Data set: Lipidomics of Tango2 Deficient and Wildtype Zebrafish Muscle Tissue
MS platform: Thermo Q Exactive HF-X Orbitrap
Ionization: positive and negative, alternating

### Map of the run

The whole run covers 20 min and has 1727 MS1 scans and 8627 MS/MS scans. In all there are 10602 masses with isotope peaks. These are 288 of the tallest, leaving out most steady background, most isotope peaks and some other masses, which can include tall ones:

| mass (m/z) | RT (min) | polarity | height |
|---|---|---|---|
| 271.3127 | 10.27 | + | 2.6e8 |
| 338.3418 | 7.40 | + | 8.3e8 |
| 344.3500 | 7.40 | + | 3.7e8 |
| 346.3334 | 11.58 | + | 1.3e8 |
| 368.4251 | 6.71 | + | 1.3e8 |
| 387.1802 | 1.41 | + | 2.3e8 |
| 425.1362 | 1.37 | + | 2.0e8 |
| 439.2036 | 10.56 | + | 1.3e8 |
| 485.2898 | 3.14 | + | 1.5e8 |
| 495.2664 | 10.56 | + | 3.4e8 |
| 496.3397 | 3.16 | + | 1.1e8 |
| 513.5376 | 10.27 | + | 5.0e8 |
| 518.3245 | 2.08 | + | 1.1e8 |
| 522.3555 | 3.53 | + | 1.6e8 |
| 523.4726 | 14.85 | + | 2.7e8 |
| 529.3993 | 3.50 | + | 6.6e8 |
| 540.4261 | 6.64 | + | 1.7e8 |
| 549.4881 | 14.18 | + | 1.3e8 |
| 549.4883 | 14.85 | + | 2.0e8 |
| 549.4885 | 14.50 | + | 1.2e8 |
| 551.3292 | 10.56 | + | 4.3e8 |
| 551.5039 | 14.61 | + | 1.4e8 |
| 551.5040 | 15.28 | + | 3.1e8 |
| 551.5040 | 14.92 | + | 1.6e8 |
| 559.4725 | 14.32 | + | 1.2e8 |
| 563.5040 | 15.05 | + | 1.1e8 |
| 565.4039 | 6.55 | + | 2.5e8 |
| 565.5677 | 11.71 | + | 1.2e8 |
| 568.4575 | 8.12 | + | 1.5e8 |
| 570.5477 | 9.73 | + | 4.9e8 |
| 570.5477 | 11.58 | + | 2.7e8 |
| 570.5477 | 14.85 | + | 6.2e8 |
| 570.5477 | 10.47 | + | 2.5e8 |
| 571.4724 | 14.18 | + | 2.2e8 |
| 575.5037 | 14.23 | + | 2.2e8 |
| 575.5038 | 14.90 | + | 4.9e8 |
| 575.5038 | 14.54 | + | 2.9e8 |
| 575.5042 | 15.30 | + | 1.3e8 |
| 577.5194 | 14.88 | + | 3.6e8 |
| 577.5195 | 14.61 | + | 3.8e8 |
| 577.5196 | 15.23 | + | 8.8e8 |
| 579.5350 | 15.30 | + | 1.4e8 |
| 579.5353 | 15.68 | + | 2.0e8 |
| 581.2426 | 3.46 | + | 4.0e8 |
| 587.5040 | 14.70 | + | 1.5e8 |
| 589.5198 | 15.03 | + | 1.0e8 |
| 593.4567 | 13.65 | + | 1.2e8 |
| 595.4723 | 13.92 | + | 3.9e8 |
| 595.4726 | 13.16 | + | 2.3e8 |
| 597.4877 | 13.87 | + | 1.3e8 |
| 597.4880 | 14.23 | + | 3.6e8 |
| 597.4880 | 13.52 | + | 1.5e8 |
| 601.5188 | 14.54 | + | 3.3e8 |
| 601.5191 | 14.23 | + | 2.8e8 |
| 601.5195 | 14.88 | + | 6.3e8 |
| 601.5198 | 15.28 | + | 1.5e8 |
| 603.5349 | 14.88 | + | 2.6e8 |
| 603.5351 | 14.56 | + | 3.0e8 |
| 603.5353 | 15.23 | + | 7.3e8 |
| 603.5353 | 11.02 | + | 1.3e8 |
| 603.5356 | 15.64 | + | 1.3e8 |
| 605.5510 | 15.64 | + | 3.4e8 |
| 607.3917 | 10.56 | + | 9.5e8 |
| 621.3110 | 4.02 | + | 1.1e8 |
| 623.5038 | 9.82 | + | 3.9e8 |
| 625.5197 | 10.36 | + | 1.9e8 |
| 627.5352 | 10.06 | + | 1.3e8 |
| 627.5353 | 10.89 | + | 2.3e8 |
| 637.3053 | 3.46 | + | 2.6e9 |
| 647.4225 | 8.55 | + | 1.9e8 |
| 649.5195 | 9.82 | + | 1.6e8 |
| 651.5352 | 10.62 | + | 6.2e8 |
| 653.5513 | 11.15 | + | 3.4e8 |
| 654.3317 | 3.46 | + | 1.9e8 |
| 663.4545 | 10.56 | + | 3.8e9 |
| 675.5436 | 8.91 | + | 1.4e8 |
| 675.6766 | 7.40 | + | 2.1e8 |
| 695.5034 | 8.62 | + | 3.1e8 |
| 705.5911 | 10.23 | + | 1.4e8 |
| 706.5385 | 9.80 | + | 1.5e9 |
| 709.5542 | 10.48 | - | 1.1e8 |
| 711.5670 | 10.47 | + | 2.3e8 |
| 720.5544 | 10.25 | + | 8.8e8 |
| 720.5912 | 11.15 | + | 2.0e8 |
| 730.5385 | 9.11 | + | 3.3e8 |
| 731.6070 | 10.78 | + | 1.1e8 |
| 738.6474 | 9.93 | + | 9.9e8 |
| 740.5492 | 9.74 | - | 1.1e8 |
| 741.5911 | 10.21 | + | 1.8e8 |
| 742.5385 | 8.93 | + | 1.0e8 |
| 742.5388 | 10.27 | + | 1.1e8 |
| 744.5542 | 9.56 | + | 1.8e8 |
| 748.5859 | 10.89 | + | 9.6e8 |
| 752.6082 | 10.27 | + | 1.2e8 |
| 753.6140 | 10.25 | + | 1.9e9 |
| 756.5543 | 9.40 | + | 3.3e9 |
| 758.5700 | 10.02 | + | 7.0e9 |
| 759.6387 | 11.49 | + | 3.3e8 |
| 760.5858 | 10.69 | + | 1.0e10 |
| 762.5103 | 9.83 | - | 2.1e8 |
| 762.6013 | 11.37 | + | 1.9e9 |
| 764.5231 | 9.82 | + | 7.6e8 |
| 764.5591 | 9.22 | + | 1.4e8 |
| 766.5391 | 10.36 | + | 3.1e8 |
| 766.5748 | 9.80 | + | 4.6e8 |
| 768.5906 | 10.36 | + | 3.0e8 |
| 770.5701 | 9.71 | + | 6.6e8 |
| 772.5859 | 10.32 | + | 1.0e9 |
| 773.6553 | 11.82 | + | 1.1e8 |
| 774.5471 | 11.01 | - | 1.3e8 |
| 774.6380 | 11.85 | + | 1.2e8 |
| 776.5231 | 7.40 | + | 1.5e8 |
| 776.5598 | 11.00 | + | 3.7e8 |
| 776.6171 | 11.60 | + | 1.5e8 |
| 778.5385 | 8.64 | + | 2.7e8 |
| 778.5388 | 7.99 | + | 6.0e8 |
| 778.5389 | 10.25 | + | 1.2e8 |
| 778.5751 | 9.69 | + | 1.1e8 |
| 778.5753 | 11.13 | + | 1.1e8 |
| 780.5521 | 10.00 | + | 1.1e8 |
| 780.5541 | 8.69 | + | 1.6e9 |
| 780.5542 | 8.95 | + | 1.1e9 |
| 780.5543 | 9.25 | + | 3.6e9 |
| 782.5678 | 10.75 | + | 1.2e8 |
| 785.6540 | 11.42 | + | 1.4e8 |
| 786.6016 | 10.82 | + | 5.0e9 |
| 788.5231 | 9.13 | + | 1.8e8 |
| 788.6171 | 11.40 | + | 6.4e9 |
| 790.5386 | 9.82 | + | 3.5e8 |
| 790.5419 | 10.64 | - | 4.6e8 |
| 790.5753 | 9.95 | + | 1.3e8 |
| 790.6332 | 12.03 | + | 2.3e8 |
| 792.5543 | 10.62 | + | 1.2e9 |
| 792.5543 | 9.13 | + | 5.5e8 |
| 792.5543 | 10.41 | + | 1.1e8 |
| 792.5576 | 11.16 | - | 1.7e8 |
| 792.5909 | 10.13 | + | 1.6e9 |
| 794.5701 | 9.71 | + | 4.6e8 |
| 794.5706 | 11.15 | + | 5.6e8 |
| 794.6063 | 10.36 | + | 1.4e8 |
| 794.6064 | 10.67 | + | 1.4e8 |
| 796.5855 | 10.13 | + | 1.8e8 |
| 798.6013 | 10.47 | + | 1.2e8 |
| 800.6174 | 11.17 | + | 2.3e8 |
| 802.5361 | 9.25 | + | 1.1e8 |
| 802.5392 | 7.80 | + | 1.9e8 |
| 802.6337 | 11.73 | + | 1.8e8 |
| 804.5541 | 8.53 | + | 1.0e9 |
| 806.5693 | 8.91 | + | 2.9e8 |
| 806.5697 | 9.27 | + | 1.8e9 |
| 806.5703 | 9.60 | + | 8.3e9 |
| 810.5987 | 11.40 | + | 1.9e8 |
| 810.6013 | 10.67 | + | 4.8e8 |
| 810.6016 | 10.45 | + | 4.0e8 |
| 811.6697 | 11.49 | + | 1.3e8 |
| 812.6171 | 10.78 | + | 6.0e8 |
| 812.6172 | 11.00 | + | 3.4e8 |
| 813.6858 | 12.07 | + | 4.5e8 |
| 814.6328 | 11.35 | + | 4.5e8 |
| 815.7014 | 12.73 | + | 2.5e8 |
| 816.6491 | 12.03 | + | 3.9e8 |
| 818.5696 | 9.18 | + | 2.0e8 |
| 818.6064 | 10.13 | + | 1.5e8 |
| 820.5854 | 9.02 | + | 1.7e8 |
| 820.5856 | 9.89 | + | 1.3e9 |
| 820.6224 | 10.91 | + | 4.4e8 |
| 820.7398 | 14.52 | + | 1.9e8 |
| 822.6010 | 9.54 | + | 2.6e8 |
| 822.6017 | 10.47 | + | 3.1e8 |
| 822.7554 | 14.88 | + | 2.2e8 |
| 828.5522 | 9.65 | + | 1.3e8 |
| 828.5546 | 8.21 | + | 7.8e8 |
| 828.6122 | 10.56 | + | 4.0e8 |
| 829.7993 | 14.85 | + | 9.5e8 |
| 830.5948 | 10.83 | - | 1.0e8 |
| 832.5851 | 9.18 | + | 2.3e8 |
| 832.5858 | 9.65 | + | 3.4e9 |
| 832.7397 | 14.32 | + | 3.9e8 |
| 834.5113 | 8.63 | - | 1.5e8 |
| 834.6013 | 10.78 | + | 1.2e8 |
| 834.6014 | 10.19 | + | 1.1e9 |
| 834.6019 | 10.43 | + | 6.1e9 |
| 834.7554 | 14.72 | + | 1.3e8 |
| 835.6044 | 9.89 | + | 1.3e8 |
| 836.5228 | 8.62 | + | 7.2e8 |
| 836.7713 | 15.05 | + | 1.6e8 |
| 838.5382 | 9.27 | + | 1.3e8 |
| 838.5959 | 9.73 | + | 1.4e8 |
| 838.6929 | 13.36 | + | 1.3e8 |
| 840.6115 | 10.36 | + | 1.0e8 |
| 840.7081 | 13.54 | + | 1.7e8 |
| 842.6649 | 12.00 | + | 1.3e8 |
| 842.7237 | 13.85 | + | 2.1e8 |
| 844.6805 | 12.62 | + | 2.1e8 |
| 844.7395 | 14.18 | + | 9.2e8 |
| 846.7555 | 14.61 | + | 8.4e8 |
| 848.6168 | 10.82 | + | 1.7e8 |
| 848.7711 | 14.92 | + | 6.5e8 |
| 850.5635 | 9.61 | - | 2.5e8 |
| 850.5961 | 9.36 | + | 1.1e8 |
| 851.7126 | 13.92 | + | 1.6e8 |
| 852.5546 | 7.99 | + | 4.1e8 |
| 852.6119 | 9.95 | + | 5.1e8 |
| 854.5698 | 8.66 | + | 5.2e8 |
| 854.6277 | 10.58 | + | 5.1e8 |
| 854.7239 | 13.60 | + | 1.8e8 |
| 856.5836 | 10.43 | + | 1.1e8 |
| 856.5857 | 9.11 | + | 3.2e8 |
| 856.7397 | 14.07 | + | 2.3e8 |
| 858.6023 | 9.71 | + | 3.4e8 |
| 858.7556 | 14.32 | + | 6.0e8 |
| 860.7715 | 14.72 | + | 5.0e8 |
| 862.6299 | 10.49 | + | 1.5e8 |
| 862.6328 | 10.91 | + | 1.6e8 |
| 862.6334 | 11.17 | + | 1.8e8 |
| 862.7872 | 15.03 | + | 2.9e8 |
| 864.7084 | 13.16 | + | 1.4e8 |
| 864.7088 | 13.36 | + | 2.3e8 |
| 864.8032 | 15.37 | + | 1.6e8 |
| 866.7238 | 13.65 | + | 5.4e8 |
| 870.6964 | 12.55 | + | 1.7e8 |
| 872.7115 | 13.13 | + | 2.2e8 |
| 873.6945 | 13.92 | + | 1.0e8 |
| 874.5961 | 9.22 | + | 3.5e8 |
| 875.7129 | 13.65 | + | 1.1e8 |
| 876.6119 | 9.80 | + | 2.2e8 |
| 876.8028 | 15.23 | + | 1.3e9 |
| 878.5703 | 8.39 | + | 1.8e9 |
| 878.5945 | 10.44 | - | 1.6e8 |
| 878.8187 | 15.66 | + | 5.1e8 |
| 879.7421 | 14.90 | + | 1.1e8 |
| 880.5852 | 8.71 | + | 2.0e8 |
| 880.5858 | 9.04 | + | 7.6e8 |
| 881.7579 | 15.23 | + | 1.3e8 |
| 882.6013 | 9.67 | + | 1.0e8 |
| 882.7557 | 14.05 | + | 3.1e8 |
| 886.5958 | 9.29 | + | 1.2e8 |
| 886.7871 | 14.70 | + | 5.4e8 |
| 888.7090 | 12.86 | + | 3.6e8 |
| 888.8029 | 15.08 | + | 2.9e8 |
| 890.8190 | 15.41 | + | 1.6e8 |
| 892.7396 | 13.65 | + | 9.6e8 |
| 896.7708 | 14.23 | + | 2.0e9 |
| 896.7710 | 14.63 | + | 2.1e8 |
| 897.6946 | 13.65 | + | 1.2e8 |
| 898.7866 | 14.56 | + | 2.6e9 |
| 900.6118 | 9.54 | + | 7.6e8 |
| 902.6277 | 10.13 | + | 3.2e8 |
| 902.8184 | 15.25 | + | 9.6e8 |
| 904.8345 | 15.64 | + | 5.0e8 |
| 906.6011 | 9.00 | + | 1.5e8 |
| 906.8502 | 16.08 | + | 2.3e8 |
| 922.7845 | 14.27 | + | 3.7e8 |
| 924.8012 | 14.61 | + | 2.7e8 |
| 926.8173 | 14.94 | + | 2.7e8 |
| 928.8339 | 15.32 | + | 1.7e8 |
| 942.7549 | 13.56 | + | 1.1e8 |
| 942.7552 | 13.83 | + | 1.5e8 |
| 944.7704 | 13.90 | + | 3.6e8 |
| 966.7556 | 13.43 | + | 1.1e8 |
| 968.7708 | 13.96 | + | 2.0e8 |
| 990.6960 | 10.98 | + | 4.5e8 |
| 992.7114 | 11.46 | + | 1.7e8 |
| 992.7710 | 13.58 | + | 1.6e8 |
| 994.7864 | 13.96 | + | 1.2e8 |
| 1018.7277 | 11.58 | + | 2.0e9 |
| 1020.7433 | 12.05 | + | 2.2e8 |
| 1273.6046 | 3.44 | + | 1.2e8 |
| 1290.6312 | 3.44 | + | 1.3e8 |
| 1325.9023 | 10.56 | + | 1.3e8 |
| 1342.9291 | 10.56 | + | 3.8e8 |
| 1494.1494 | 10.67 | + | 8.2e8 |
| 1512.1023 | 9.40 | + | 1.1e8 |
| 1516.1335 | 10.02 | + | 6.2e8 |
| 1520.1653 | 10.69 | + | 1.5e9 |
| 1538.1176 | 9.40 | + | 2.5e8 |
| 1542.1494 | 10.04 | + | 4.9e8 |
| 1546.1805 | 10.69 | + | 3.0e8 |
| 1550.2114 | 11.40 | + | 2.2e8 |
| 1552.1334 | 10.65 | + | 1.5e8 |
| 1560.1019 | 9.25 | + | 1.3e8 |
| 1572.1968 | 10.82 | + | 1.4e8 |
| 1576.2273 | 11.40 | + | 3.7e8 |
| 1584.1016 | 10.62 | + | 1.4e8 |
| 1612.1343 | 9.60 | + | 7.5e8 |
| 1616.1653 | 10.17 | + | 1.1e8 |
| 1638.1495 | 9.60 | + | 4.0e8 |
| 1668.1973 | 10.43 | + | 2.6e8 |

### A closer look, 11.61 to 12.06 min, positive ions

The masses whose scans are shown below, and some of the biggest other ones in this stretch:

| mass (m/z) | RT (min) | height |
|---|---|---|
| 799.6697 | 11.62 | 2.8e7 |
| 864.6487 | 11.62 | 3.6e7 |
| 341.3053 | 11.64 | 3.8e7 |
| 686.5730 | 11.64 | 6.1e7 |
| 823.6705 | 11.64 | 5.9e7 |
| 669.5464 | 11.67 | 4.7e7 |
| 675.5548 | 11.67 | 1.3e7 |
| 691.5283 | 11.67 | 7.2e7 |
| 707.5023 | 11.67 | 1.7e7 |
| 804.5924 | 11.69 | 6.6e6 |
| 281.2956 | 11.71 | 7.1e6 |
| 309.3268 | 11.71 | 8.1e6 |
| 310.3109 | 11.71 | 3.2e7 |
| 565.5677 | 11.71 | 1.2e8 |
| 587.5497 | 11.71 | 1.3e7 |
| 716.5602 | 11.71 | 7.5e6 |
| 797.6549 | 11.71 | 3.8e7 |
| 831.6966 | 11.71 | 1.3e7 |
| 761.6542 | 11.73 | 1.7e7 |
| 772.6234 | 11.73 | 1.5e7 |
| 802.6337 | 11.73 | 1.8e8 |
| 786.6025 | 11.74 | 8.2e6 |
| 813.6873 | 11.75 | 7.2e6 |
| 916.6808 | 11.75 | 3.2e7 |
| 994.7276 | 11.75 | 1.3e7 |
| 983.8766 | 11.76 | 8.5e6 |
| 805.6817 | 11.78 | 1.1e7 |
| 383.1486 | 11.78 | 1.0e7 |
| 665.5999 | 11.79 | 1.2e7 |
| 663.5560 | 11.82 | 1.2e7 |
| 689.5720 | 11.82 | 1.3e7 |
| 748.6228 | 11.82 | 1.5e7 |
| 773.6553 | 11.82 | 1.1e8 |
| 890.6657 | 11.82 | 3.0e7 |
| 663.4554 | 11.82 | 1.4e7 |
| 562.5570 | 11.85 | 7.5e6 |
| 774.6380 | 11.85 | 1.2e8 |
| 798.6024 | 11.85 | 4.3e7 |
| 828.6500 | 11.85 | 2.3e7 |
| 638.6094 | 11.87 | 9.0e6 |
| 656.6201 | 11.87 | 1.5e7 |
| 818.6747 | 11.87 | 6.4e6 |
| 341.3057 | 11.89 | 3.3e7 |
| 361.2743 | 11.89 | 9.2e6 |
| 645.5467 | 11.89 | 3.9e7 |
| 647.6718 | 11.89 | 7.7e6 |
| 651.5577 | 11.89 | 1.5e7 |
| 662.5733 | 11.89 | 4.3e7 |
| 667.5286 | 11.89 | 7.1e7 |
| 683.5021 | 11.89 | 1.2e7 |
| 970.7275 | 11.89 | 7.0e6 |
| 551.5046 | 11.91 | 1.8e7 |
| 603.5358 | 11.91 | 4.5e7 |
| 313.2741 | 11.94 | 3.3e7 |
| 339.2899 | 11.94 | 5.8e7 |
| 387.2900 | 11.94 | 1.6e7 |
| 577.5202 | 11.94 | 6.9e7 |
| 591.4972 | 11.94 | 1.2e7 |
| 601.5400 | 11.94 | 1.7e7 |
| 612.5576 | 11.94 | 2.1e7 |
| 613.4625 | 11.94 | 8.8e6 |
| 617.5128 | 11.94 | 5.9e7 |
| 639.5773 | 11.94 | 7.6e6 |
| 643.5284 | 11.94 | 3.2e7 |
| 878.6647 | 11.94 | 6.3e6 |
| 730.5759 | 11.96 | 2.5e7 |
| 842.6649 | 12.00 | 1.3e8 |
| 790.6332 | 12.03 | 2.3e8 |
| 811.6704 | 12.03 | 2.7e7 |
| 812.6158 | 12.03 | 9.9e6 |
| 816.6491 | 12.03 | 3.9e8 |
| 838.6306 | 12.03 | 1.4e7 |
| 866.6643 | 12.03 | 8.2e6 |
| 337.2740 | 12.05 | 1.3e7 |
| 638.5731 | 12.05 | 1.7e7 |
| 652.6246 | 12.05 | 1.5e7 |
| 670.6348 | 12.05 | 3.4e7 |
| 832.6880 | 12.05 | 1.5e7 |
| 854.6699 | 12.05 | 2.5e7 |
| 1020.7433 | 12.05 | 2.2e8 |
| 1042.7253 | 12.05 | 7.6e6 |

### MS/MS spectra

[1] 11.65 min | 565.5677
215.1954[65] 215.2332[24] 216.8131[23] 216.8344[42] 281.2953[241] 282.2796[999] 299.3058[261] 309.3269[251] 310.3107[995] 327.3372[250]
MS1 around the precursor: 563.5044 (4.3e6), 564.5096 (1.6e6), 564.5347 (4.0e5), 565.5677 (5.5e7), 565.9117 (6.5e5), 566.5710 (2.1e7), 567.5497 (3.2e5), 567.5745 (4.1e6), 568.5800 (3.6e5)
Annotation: [M+H]+ of C36H72N2O2; probably N-[2-(hexadecanoylamino)ethyl]octadecanamide, CCCCCCCCCCCCCCCCCC(=O)NCCNC(=O)CCCCCCCCCCCCCCC or a near isomer. Confidence 0.73.
Peaks: 281.2953 = C18H37N2+ | 282.2796 = C18H36NO+ | 299.3058 = C18H39N2O+ | 309.3269 = C20H41N2+ | 310.3107 = C20H40NO+ | 327.3372 = C20H43N2O+

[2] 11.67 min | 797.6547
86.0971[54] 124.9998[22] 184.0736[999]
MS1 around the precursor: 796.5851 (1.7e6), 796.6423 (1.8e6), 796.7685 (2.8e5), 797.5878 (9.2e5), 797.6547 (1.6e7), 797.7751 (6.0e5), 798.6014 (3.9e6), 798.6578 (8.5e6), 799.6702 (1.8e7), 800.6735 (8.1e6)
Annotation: [M+H]+ of SM 41:3;O2, C46H89N2O6P. Confidence 0.98.
Peaks: 86.0971 = C5H12N+ | 184.0736 = C5H15NO4P+

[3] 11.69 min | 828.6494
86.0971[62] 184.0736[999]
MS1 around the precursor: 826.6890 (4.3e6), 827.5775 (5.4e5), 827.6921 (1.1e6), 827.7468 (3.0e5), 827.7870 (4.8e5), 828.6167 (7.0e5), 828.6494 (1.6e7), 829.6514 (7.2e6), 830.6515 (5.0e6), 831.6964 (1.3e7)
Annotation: Composition C47H91NO8P+; not identified further. Confidence 1.00. Class: Glycerophospholipids.
Peaks: 86.0971 = C5H12N+ | 184.0736 = C5H15NO4P+

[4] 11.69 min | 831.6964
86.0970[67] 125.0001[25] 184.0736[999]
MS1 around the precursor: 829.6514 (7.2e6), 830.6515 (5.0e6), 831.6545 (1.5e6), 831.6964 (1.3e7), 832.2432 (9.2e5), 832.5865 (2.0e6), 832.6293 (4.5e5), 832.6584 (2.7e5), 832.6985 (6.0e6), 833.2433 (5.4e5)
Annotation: Best ion formula, uncertain: C47H96N2O7P+. Another ion of the same compound would help confirm this. Confidence 0.83.
Peaks: 86.0970 = C5H12N+ | 184.0736 = C5H15NO4P+

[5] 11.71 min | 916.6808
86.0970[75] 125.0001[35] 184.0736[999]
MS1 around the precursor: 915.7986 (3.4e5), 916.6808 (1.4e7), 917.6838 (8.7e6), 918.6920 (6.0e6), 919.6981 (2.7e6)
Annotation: Ion C54H95NO8P+, likely [M+H]+ of C54H94NO8P; structure open. Confidence 0.98. Class: Glycerophospholipids.
Peaks: 86.0970 = C5H12N+ | 184.0736 = C5H15NO4P+

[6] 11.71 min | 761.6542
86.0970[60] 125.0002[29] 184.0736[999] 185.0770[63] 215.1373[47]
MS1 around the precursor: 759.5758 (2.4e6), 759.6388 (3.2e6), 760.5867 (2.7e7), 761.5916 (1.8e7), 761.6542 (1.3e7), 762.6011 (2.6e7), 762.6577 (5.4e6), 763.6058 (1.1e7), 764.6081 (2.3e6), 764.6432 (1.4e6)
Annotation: Ion C43H90N2O6P+, likely [M+H]+ of C43H89N2O6P; structure open. Confidence 0.95. Class: Sphingolipids.
Peaks: 86.0970 = C5H12N+ | 184.0736 = C5H15NO4P+

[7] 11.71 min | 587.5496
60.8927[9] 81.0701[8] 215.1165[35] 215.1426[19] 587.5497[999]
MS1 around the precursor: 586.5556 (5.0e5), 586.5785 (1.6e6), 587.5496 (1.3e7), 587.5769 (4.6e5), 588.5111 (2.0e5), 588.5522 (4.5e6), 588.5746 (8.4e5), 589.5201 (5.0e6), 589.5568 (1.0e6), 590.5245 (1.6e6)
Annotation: Comes out with scan 1, and together they fit one molecule, C36H72N2O2, as [M+H]+ there and [M+Na]+ here. The ion is then C36H72N2NaO2+.

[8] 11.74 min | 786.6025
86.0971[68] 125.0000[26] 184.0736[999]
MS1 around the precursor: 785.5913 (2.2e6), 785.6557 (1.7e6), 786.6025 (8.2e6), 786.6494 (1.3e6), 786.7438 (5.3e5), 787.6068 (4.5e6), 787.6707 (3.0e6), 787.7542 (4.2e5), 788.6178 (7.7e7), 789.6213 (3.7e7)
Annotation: Lipid: PC 36:2 (C44H84NO8P, [M+H]+).
Peaks: 86.0971 = C5H12N+ | 184.0736 = C5H15NO4P+

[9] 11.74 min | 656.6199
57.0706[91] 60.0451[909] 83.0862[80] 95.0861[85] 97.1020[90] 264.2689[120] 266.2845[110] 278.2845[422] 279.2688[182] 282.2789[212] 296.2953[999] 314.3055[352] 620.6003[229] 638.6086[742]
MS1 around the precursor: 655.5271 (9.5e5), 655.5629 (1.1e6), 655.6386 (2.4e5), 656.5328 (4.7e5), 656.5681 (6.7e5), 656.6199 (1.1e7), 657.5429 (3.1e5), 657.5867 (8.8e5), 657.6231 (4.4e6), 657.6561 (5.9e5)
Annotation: Ion C40H82NO5+, likely [M+H]+ of C40H81NO5; structure open. Confidence 0.99. Class: Sphingolipids.
Peaks: 57.0706 = C4H9+ | 60.0451 = C2H6NO+ | 83.0862 = C6H11+ | 95.0861 = C7H11+ | 97.1020 = C7H13+ | 264.2689 = C18H34N+ | 266.2845 = C18H36N+ | 278.2845 = C19H36N+ | 279.2688 = C19H35O+ | 282.2789 = C18H36NO+ | 296.2953 = C19H38NO+ | 314.3055 = C19H40NO2+ | 620.6003 = C40H78NO3+ loss of 2 H2O | 638.6086 = C40H80NO4+ loss of H2O

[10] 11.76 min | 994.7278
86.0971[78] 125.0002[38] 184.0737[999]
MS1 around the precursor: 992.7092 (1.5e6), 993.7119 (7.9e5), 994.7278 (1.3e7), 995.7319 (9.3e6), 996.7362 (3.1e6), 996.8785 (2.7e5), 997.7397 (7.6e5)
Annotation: [M+H]+ of PC 52:10, C60H100NO8P. Confidence 0.96.
Peaks: 86.0971 = C5H12N+ | 184.0737 = C5H15NO4P+

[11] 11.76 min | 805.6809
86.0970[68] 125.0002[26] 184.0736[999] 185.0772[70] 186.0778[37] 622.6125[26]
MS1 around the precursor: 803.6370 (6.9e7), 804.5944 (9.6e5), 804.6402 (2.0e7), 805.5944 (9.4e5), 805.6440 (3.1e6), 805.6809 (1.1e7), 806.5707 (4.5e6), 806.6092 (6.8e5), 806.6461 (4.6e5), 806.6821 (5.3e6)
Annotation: Best ion formula, uncertain: C45H94N2O7P+. Confidence 0.74.
Peaks: 86.0970 = C5H12N+ | 184.0736 = C5H15NO4P+

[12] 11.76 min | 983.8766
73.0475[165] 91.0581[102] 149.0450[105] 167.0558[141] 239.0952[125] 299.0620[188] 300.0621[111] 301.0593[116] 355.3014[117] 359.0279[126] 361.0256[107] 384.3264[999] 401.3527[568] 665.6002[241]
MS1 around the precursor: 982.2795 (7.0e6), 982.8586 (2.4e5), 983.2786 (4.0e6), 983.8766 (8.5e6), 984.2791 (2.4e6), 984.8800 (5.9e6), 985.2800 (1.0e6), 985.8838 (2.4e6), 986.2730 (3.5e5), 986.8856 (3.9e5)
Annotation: Unknown.

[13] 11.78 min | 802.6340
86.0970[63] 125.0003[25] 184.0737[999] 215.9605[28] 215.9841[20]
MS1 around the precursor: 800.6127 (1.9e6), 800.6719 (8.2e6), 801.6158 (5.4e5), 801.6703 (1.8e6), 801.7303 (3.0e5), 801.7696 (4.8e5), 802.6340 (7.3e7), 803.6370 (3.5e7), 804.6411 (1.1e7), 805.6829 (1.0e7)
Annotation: [M+H]+ of PC 37:1, C45H88NO8P (rule-based lipid annotation).
Peaks: 86.0970 = C5H12N+ | 184.0737 = C5H15NO4P+

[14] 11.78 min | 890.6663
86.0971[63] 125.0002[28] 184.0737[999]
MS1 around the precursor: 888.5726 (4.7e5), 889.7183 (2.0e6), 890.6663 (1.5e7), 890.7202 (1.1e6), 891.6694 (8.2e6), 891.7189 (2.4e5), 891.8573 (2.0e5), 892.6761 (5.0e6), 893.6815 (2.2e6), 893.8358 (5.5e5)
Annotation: [M+H]+ of PC 44:6, C52H92NO8P. Confidence 1.00.
Peaks: 86.0971 = C5H12N+ | 184.0737 = C5H15NO4P+

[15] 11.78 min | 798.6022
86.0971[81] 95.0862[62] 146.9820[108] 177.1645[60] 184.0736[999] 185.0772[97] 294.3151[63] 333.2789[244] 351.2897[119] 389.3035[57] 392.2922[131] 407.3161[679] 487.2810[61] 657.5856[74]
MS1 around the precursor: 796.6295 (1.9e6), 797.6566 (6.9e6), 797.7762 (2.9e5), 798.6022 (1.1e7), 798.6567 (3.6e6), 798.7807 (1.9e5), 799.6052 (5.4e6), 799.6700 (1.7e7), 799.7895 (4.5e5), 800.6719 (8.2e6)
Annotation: Composition C43H86NNaO8P+; not identified further. Confidence 0.91. Class: Glycerophospholipids. Another ion of the same compound would help confirm this.
Peaks: 86.0971 = C5H12N+ | 95.0862 = C7H11+ | 146.9820 = C2H5NaO4P+ | 177.1645 = C13H21+ | 389.3035 = C23H42NaO3+ | 487.2810 = C23H45NaO7P+

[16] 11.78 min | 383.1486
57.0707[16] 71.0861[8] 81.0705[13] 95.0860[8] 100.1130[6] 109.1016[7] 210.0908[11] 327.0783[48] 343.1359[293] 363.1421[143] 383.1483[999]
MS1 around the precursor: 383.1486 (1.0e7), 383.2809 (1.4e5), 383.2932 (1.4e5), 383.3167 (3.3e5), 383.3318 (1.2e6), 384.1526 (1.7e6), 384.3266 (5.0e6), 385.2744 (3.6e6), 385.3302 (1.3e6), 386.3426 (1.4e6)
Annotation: Precursor loses HF to 363.1421. Fragments with one fitting formula: 57.0707 C4H9+.

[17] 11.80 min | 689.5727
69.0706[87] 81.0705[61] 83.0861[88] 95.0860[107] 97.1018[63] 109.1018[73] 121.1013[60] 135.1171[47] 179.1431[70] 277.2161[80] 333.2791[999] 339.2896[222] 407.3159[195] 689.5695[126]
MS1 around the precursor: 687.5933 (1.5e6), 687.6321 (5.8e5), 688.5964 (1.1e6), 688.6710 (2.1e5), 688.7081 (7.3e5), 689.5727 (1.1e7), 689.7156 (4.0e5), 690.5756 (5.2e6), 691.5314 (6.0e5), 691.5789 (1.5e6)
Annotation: Best ion formula, uncertain: C43H77O6+.
Peaks: 69.0706 = C5H9+ | 81.0705 = C6H9+ | 83.0861 = C6H11+ | 95.0860 = C7H11+ | 97.1018 = C7H13+ | 109.1018 = C8H13+ | 121.1013 = C9H13+ | 135.1171 = C10H15+ | 179.1431 = C12H19O+ | 277.2161 = C18H29O2+ | 333.2791 = C22H37O2+ | 339.2896 = C21H39O3+ | 407.3159 = C25H43O4+ | 689.5695 = C43H77O6+ precursor

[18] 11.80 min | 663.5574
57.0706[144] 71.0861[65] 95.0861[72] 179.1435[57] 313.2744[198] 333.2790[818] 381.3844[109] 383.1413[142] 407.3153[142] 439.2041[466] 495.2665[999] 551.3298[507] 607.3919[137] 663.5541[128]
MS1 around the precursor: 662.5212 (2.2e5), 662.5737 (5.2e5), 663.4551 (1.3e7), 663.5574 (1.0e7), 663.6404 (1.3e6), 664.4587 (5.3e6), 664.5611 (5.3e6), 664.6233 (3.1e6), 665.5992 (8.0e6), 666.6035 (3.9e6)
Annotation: Composition C41H75O6+; not identified further. Some main peaks are unassigned, so the spectrum may be mixed. The spectrum may be mixed.

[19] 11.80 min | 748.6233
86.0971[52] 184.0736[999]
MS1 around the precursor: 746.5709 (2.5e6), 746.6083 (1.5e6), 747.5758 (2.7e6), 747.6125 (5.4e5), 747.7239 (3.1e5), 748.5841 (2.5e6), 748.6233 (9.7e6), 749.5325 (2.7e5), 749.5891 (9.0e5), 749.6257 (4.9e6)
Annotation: Lipid: PC O-34:0 (C42H86NO7P, [M+H]+).
Peaks: 86.0971 = C5H12N+ | 184.0736 = C5H15NO4P+

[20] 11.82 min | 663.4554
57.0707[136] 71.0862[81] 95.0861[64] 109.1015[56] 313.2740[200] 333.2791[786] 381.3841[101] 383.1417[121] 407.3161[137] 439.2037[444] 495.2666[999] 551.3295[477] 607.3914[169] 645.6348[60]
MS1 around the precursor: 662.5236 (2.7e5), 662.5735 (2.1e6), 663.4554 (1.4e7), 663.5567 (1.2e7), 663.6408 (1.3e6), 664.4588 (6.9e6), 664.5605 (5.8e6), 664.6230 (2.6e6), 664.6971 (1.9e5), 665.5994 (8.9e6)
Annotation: [M+H]+ of C42H63O4P; best candidate, uncertain: Tris(2,4-di-tert-butylphenyl)phosphate, CC(C)(C)c1ccc(OP(=O)(Oc2ccc(C(C)(C)C)cc2C(C)(C)C)Oc2ccc(C(C)(C)C)cc2C(C)(C)C)c(C(C)(C)C)c1. Confidence 0.55.
Peaks: 57.0707 = C4H9+ | 71.0862 = C5H11+ | 95.0861 = C7H11+ | 109.1015 = C8H13+ | 383.1417 = C22H24O4P+ | 439.2037 = C26H32O4P+ | 495.2666 = C30H40O4P+ loss of C12H24 | 551.3295 = C34H48O4P+ loss of C8H16 | 607.3914 = C38H56O4P+ loss of C4H8
Chance of each structure for C42H63O4P [M+H]+: Tris(2,4-di-tert-butylphenyl)phosphate, CC(C)(C)c1ccc(OP(=O)(Oc2ccc(C(C)(C)C)cc2C(C)(C)C)Oc2ccc(C(C)(C)C)cc2C(C)(C)C)c(C(C)(C)C)c1: 55% | tris(3,5-ditert-butylphenyl) phosphate, CC(C)(C)c1cc(OP(=O)(Oc2cc(C(C)(C)C)cc(C(C)(C)C)c2)Oc2cc(C(C)(C)C)cc(C(C)(C)C)c2)cc(C(C)(C)C)c1: 9% | tris(2,5-ditert-butylphenyl) phosphate, CC(C)(C)c1ccc(C(C)(C)C)c(OP(=O)(Oc2cc(C(C)(C)C)ccc2C(C)(C)C)Oc2cc(C(C)(C)C)ccc2C(C)(C)C)c1: 5% | tris(3,4-ditert-butylphenyl) phosphate, CC(C)(C)c1ccc(OP(=O)(Oc2ccc(C(C)(C)C)c(C(C)(C)C)c2)Oc2ccc(C(C)(C)C)c(C(C)(C)C)c2)cc1C(C)(C)C: 5% | none of these: 26%

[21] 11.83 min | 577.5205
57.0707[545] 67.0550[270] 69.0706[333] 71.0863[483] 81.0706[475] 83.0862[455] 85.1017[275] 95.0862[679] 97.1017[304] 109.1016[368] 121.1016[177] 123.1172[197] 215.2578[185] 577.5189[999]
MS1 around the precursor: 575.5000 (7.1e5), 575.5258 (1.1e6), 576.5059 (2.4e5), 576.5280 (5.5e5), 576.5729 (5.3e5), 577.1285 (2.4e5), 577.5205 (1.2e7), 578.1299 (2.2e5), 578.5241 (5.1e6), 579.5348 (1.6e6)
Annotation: Best ion formula, uncertain: C37H69O4+.
Peaks: 57.0707 = C4H9+ | 67.0550 = C5H7+ | 69.0706 = C5H9+ | 71.0863 = C5H11+ | 81.0706 = C6H9+ | 83.0862 = C6H11+ | 85.1017 = C6H13+ | 95.0862 = C7H11+ | 97.1017 = C7H13+ | 109.1016 = C8H13+ | 121.1016 = C9H13+ | 123.1172 = C9H15+ | 577.5189 = C37H69O4+ precursor

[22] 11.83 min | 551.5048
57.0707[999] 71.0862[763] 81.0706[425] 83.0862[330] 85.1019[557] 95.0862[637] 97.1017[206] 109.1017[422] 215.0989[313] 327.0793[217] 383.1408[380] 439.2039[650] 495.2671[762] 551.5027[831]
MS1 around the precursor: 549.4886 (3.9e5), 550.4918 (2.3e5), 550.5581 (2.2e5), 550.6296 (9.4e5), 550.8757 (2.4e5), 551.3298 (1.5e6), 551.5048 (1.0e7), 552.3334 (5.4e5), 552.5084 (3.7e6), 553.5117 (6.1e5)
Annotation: Composition C35H67O4+; not identified further. Confidence 0.96. Class: Glycerolipids. A better scan would help confirm this.
Peaks: 57.0707 = C4H9+ | 71.0862 = C5H11+ | 81.0706 = C6H9+ | 83.0862 = C6H11+ | 85.1019 = C6H13+ | 95.0862 = C7H11+ | 97.1017 = C7H13+ | 109.1017 = C8H13+ | 551.5027 = C35H67O4+ precursor

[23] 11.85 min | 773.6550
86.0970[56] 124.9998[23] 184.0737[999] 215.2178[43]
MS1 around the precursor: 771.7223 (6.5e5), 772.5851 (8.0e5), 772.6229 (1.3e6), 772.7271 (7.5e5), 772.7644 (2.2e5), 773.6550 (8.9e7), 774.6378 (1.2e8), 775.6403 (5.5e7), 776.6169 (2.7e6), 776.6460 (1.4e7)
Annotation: Level 3: SM 39:1;O2 | C44H89N2O6P | [M+H]+.
Peaks: 86.0970 = C5H12N+ | 184.0737 = C5H15NO4P+

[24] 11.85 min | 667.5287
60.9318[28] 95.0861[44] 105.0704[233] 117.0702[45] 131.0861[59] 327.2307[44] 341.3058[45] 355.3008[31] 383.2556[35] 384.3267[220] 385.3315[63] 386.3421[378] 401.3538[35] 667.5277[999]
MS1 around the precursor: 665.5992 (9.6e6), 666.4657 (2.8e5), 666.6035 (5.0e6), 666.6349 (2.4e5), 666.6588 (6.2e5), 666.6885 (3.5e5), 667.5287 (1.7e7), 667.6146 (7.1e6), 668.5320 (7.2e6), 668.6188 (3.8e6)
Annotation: Best ion formula, uncertain: C41H72NaO5+.
Peaks: 95.0861 = C7H11+ | 105.0704 = C8H9+ | 117.0702 = C9H9+ | 131.0861 = C10H11+ | 327.2307 = C20H32NaO2+ | 341.3058 = C21H41O3+ | 355.3008 = C25H39O+ | 383.2556 = C23H36NaO3+ | 667.5277 = C41H72NaO5+ precursor

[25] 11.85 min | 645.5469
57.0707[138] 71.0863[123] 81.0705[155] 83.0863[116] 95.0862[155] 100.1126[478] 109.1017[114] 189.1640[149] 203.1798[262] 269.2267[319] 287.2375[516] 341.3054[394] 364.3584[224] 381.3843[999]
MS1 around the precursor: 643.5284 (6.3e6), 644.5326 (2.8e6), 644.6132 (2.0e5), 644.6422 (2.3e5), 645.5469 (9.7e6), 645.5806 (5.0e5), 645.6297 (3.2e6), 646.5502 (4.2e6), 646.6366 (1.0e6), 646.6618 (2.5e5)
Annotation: Elutes with scan 24, and together they fit one molecule, C41H72O5, as [M+Na]+ there and [M+H]+ here. That would make the ion C41H73O5+.
Peaks: 57.0707 = C4H9+ | 71.0863 = C5H11+ | 81.0705 = C6H9+ | 83.0863 = C6H11+ | 95.0862 = C7H11+ | 109.1017 = C8H13+ | 189.1640 = C14H21+ | 203.1798 = C15H23+ | 269.2267 = C20H29+ | 287.2375 = C20H31O+ | 341.3054 = C21H41O3+

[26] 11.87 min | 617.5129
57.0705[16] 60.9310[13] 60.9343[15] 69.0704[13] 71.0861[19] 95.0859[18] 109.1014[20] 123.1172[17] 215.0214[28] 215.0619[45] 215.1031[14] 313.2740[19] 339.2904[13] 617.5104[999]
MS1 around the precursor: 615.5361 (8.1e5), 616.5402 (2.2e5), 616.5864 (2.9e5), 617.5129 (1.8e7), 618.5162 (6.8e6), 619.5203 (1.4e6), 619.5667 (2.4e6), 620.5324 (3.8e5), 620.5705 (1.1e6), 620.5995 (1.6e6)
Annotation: Composition C37H70NaO5+; not identified further. Confidence 0.92. Class: Glycerolipids. Another ion of the same compound would help confirm this.
Peaks: 57.0705 = C4H9+ | 69.0704 = C5H9+ | 71.0861 = C5H11+ | 95.0859 = C7H11+ | 109.1014 = C8H13+ | 123.1172 = C9H15+ | 313.2740 = C19H37O3+ | 339.2904 = C21H39O3+ | 617.5104 = C37H70NaO5+ precursor

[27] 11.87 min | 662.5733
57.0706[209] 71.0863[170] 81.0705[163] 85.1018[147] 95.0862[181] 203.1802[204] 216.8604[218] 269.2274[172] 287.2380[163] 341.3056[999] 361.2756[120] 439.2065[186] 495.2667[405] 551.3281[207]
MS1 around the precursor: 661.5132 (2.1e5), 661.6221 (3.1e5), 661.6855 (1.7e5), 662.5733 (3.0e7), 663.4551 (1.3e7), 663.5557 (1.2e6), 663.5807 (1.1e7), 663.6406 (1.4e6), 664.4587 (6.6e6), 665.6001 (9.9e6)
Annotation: Appears at about the same time as scan 24, and together they fit one molecule, C41H72O5, as [M+Na]+ there and [M+NH4]+ here. So this ion is probably C41H76NO5+.
Peaks: 57.0706 = C4H9+ | 71.0863 = C5H11+ | 81.0705 = C6H9+ | 85.1018 = C6H13+ | 95.0862 = C7H11+ | 203.1802 = C15H23+ | 269.2274 = C20H29+ | 287.2380 = C20H31O+ | 341.3056 = C21H41O3+ | 361.2756 = C23H37O3+

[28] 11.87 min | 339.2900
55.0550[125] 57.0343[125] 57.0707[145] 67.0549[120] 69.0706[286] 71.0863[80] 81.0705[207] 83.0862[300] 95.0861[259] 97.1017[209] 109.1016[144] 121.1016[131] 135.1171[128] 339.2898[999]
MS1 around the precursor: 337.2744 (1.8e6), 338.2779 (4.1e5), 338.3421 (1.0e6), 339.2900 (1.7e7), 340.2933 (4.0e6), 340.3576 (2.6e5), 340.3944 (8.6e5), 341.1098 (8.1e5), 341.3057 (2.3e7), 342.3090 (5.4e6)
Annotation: Elutes with scan 26, whose fragments include this mass, so it may be a piece broken off in the ion source. Without that clue: Composition C21H39O3+; not identified further. Confidence 1.00. Class: Glycerolipids. Possibly formed in the source.
Peaks: 55.0550 = C4H7+ | 57.0343 = C3H5O+ | 57.0707 = C4H9+ | 67.0549 = C5H7+ | 69.0706 = C5H9+ | 71.0863 = C5H11+ | 81.0705 = C6H9+ | 83.0862 = C6H11+ | 95.0861 = C7H11+ | 97.1017 = C7H13+ | 109.1016 = C8H13+ | 121.1016 = C9H13+ | 135.1171 = C10H15+ | 339.2898 = C21H39O3+ precursor

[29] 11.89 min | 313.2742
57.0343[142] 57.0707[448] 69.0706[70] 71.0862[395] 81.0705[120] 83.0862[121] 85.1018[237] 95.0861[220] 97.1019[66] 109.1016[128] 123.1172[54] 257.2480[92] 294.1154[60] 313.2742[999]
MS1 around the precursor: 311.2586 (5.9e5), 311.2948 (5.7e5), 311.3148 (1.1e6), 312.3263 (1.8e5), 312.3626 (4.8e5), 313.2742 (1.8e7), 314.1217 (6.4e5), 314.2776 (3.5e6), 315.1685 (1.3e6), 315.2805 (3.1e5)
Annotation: Elutes with scan 26, which has this ion among its fragments, so it may be a piece broken off in the ion source. Going by this scan only: Composition C19H37O3+; not identified further. Confidence 1.00. Class: Glycerolipids. Possibly formed in the source.
Peaks: 57.0343 = C3H5O+ | 57.0707 = C4H9+ | 69.0706 = C5H9+ | 71.0862 = C5H11+ | 81.0705 = C6H9+ | 83.0862 = C6H11+ | 85.1018 = C6H13+ | 95.0861 = C7H11+ | 97.1019 = C7H13+ | 109.1016 = C8H13+ | 123.1172 = C9H15+ loss of C10H22O3 | 257.2480 = C16H33O2+ loss of C3H4O | 313.2742 = C19H37O3+ precursor

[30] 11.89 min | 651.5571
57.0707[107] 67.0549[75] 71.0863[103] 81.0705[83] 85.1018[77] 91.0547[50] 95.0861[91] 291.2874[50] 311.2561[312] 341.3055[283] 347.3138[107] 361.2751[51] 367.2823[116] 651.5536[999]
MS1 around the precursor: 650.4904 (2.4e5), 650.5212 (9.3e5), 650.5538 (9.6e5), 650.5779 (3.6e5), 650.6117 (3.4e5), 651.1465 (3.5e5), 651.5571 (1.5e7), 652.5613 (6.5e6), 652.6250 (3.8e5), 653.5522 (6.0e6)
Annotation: Fragments with one fitting formula: 95.0861 C7H11+, 91.0547 C7H7+, 85.1018 C6H13+, 81.0705 C6H9+, 71.0863 C5H11+, 67.0549 C5H7+, 57.0707 C4H9+.

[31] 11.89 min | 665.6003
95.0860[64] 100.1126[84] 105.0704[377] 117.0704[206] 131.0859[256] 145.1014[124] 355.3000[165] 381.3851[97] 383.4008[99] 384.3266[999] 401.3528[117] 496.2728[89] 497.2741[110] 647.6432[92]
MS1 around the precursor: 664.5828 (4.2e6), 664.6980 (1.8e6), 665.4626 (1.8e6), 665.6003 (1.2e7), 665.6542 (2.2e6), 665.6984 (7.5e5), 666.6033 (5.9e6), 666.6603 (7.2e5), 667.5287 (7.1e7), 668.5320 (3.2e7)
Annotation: Best ion formula, uncertain: C44H77N2O2+. Confidence 0.53.
Peaks: 95.0860 = C7H11+ | 100.1126 = C6H14N+ | 105.0704 = C8H9+ | 117.0704 = C9H9+ | 131.0859 = C10H11+ | 145.1014 = C11H13+ | 355.3000 = C25H39O+ | 381.3851 = C24H49N2O+ | 383.4008 = C24H51N2O+ | 384.3266 = C26H42NO+ | 401.3528 = C26H45N2O+
Chance of each structure for C44H76N2O2 [M+H]+: CCCCCCCCC=CCCCCCCCC(=O)NCc1cccc(CNC(=O)CCCCCCCC=CCCCCCCCC)c1: 8% | CCCCCCCCC=CCCCCCCCC(=O)NCc1ccc(CNC(=O)CCCCCCCC=CCCCCCCCC)cc1: 5% | none of these: 87%

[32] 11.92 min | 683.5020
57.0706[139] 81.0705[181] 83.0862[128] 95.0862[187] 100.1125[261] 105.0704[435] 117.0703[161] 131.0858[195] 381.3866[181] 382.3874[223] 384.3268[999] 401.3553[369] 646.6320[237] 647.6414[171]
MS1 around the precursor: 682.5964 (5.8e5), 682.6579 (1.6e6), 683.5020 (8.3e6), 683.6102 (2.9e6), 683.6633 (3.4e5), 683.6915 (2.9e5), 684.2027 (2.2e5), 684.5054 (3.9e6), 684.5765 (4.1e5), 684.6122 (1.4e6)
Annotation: Appears at about the same time as scan 24, and together they fit one molecule, C41H72O5, as [M+Na]+ there and [M+K]+ here. That would make the ion C41H72KO5+.
Peaks: 57.0706 = C4H9+ | 81.0705 = C6H9+ | 83.0862 = C6H11+ | 95.0862 = C7H11+ | 105.0704 = C8H9+ | 117.0703 = C9H9+ | 131.0858 = C10H11+ | 401.3553 = C26H50K+

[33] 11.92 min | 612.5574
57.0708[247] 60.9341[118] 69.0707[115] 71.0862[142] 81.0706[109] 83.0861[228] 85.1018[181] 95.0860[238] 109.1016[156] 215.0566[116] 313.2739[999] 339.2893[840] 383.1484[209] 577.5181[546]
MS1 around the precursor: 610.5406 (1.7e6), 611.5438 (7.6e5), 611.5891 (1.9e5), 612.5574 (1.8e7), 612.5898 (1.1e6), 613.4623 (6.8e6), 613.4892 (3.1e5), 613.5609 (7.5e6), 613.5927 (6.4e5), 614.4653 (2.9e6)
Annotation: [M+NH4]+ of DG 16:0_18:1, C37H70O5 (rule-based lipid annotation).
Peaks: 57.0708 = C4H9+ | 69.0707 = C5H9+ | 71.0862 = C5H11+ | 81.0706 = C6H9+ | 83.0861 = C6H11+ | 85.1018 = C6H13+ | 95.0860 = C7H11+ | 109.1016 = C8H13+ | 313.2739 = C19H37O3+ | 339.2893 = C21H39O3+

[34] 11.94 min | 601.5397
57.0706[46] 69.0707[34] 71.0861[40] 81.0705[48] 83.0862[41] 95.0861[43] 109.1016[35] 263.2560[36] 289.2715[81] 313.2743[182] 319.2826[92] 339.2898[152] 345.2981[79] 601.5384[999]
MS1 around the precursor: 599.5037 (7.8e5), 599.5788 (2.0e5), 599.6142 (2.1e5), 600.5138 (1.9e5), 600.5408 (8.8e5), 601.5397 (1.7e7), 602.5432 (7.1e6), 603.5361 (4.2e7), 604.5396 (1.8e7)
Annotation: Fragments with one fitting formula: 109.1016 C8H13+, 95.0861 C7H11+, 83.0862 C6H11+, 81.0705 C6H9+, 71.0861 C5H11+, 69.0707 C5H9+, 57.0706 C4H9+.

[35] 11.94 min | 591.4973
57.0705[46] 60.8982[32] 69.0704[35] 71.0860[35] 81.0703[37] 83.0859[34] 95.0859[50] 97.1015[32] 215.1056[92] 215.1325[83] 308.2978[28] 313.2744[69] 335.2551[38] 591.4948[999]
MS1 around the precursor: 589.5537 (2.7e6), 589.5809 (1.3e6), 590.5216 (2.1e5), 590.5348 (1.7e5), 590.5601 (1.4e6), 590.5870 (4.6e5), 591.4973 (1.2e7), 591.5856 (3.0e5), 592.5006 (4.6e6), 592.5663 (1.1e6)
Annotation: Ion C35H68NaO5+, likely [M+Na]+ of C35H68O5; structure open. Confidence 0.92. Class: Glycerolipids. A better scan would help confirm this.
Peaks: 57.0705 = C4H9+ | 69.0704 = C5H9+ | 71.0860 = C5H11+ | 81.0703 = C6H9+ | 83.0859 = C6H11+ | 95.0859 = C7H11+ | 97.1015 = C7H13+ | 313.2744 = C19H37O3+ | 591.4948 = C35H68NaO5+ precursor

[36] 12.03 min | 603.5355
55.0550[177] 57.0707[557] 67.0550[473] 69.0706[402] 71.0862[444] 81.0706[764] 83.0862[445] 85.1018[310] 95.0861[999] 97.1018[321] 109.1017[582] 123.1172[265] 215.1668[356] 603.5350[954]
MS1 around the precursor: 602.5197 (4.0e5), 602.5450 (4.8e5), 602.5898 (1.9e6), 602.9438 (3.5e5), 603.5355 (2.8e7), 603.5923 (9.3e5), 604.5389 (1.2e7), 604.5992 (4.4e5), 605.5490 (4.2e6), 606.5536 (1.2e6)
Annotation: Ion C39H71O4+, likely [M+H-H2O]+ of C39H72O5; structure open. Confidence 0.85. Class: Glycerolipids.
Peaks: 55.0550 = C4H7+ | 57.0707 = C4H9+ | 67.0550 = C5H7+ | 69.0706 = C5H9+ | 71.0862 = C5H11+ | 81.0706 = C6H9+ | 83.0862 = C6H11+ | 85.1018 = C6H13+ | 95.0861 = C7H11+ | 97.1018 = C7H13+ | 109.1017 = C8H13+ | 123.1172 = C9H15+ | 603.5350 = C39H71O4+ precursor

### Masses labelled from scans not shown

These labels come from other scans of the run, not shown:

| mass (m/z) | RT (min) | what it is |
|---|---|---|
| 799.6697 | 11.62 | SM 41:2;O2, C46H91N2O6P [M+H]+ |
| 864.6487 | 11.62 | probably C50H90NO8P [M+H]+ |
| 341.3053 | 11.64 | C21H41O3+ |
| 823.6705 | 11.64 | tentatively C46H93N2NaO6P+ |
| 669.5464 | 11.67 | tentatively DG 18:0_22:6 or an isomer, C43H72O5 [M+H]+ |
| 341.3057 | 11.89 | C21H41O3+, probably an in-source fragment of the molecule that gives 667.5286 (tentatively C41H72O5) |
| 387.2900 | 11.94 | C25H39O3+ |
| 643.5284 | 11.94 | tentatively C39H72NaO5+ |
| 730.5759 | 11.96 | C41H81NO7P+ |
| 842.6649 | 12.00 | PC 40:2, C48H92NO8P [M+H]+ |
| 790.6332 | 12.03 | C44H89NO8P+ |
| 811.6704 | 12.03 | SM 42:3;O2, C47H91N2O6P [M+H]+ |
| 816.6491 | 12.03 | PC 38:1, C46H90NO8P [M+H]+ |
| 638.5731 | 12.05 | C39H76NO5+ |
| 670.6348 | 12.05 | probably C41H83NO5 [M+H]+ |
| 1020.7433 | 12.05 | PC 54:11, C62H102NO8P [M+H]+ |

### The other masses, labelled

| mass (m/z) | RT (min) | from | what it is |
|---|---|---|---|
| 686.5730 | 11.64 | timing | probably [M+NH4]+ of the molecule that gives 669.5464 (tentatively DG 18:0_22:6 or an isomer) |
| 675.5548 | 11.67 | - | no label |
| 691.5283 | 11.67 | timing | probably [M+Na]+ of the molecule that gives 669.5464 (tentatively DG 18:0_22:6 or an isomer) |
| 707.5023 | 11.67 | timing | probably [M+K]+ of the molecule that gives 669.5464 (tentatively DG 18:0_22:6 or an isomer) |
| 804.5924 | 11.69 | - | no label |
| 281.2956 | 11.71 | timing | probably an in-source fragment of the molecule that gives 565.5677 (likely N-[2-(hexadecanoylamino)ethyl]octadecanamide or an isomer), usually a lab contaminant |
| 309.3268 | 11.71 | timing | probably an in-source fragment of the molecule that gives 565.5677 (likely N-[2-(hexadecanoylamino)ethyl]octadecanamide or an isomer), usually a lab contaminant |
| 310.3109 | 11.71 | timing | probably an in-source fragment of the molecule that gives 565.5677 (likely N-[2-(hexadecanoylamino)ethyl]octadecanamide or an isomer), usually a lab contaminant |
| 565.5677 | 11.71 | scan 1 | likely N-[2-(hexadecanoylamino)ethyl]octadecanamide or an isomer, C36H72N2O2 [M+H]+, usually a lab contaminant |
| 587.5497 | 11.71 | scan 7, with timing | probably [M+Na]+ of the molecule that gives 565.5677 (likely N-[2-(hexadecanoylamino)ethyl]octadecanamide or an isomer), usually a lab contaminant |
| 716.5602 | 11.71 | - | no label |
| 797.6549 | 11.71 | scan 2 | SM 41:3;O2, C46H89N2O6P [M+H]+ |
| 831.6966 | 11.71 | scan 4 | tentatively C47H96N2O7P+ |
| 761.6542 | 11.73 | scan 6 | probably C43H89N2O6P [M+H]+ |
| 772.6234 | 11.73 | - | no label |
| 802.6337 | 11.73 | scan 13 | PC 37:1, C45H88NO8P [M+H]+ |
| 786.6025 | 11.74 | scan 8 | PC 36:2, C44H84NO8P [M+H]+ |
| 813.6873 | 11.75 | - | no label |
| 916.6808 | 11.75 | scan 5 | probably C54H94NO8P [M+H]+ |
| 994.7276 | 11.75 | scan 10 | PC 52:10, C60H100NO8P [M+H]+ |
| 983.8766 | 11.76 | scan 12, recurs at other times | no label (perhaps background, or a peak's tail) |
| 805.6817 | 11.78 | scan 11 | tentatively C45H94N2O7P+ |
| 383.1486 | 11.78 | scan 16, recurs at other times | no label (perhaps background, or a peak's tail) |
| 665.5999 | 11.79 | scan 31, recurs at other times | tentatively C44H77N2O2+ (perhaps background, or a peak's tail) |
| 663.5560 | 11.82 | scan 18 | probably C41H75O6+ (the spectrum may be mixed) |
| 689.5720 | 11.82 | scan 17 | tentatively C43H77O6+ |
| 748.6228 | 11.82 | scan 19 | PC O-34:0, C42H86NO7P [M+H]+ |
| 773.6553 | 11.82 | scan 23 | SM 39:1;O2, C44H89N2O6P [M+H]+ |
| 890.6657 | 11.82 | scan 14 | PC 44:6, C52H92NO8P [M+H]+ |
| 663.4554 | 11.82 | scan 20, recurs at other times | tentatively Tris(2,4-di-tert-butylphenyl)phosphate, C42H63O4P [M+H]+, usually a lab contaminant (perhaps background, or a peak's tail) |
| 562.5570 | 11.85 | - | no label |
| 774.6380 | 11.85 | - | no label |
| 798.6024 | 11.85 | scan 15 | probably C43H86NNaO8P+ |
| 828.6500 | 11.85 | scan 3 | C47H91NO8P+ |
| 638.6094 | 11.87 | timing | probably [M+H-H2O]+ of the molecule that gives 656.6201 (C40H81NO5) |
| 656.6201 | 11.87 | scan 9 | probably C40H81NO5 [M+H]+ |
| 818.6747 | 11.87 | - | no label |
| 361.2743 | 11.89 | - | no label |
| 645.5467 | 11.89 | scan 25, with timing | probably [M+H]+ of the molecule that gives 667.5286 (tentatively C41H72O5) |
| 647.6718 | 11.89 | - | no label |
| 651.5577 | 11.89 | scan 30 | no label |
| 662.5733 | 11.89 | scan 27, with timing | probably [M+NH4]+ of the molecule that gives 667.5286 (tentatively C41H72O5) |
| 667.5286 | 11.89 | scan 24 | tentatively C41H72NaO5+, which with 645.5467, 662.5733, 683.5021 and 341.3057 fits [M+Na]+ of C41H72O5 |
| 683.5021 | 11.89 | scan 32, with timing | probably [M+K]+ of the molecule that gives 667.5286 (tentatively C41H72O5) |
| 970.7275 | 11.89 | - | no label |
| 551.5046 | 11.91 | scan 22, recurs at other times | probably C35H67O4+ (perhaps background, or a peak's tail) |
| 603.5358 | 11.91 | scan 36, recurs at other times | probably C39H72O5 [M+H-H2O]+ (perhaps background, or a peak's tail) |
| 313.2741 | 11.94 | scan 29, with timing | C19H37O3+, probably an in-source fragment of the molecule that gives 612.5576 (DG 16:0_18:1) |
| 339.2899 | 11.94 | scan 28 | C21H39O3+ |
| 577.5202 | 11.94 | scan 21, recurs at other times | tentatively C37H69O4+ (perhaps background, or a peak's tail) |
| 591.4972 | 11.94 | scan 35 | probably C35H68O5 [M+Na]+ |
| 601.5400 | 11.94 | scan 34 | no label |
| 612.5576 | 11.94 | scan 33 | DG 16:0_18:1, C37H70O5 [M+NH4]+ |
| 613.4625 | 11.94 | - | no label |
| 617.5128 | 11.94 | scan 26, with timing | probably [M+Na]+ of the molecule that gives 612.5576 (DG 16:0_18:1) |
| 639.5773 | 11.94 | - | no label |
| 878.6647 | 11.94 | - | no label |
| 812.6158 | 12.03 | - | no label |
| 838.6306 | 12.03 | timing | probably [M+Na]+ of the molecule that gives 816.6491 (PC 38:1) |
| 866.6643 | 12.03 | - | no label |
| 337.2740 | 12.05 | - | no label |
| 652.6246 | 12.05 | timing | probably [M+H-H2O]+ of the molecule that gives 670.6348 (C41H83NO5) |
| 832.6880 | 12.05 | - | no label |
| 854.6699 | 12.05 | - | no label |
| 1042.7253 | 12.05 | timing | probably [M+Na]+ of the molecule that gives 1020.7433 (PC 54:11) |

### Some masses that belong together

- At 11.67 min, 4 masses probably come from one molecule, tentatively DG 18:0_22:6 or an isomer (C43H72O5): 669.5464 [M+H]+, 691.5283 [M+Na]+, 686.5730 [M+NH4]+ and 707.5023 [M+K]+.
- At 11.71 min, 5 masses probably come from one molecule, likely N-[2-(hexadecanoylamino)ethyl]octadecanamide or an isomer (C36H72N2O2), usually a lab contaminant: 565.5677 [M+H]+, 587.5497 [M+Na]+, 281.2956 fragment, 309.3268 fragment and 310.3109 fragment.
- At 11.87 min, 2 masses probably come from one molecule, C40H81NO5: 656.6201 [M+H]+ and 638.6094 [M+H-H2O]+.
- At 11.89 min, 5 masses probably come from one molecule, C41H72O5: 667.5286 [M+Na]+, 645.5467 [M+H]+, 662.5733 [M+NH4]+, 683.5021 [M+K]+ and 341.3057 fragment.
- At 11.94 min, 3 masses probably come from one molecule, DG 16:0_18:1 (C37H70O5): 612.5576 [M+NH4]+, 617.5128 [M+Na]+ and 313.2741 fragment.
- At 12.03 min, 2 masses probably come from one molecule, PC 38:1 (C46H90NO8P): 816.6491 [M+H]+ and 838.6306 [M+Na]+.
- At 12.05 min, 2 masses probably come from one molecule, PC 54:11 (C62H102NO8P): 1020.7433 [M+H]+ and 1042.7253 [M+Na]+.
- At 12.05 min, 2 masses probably come from one molecule, C41H83NO5: 670.6348 [M+H]+ and 652.6246 [M+H-H2O]+.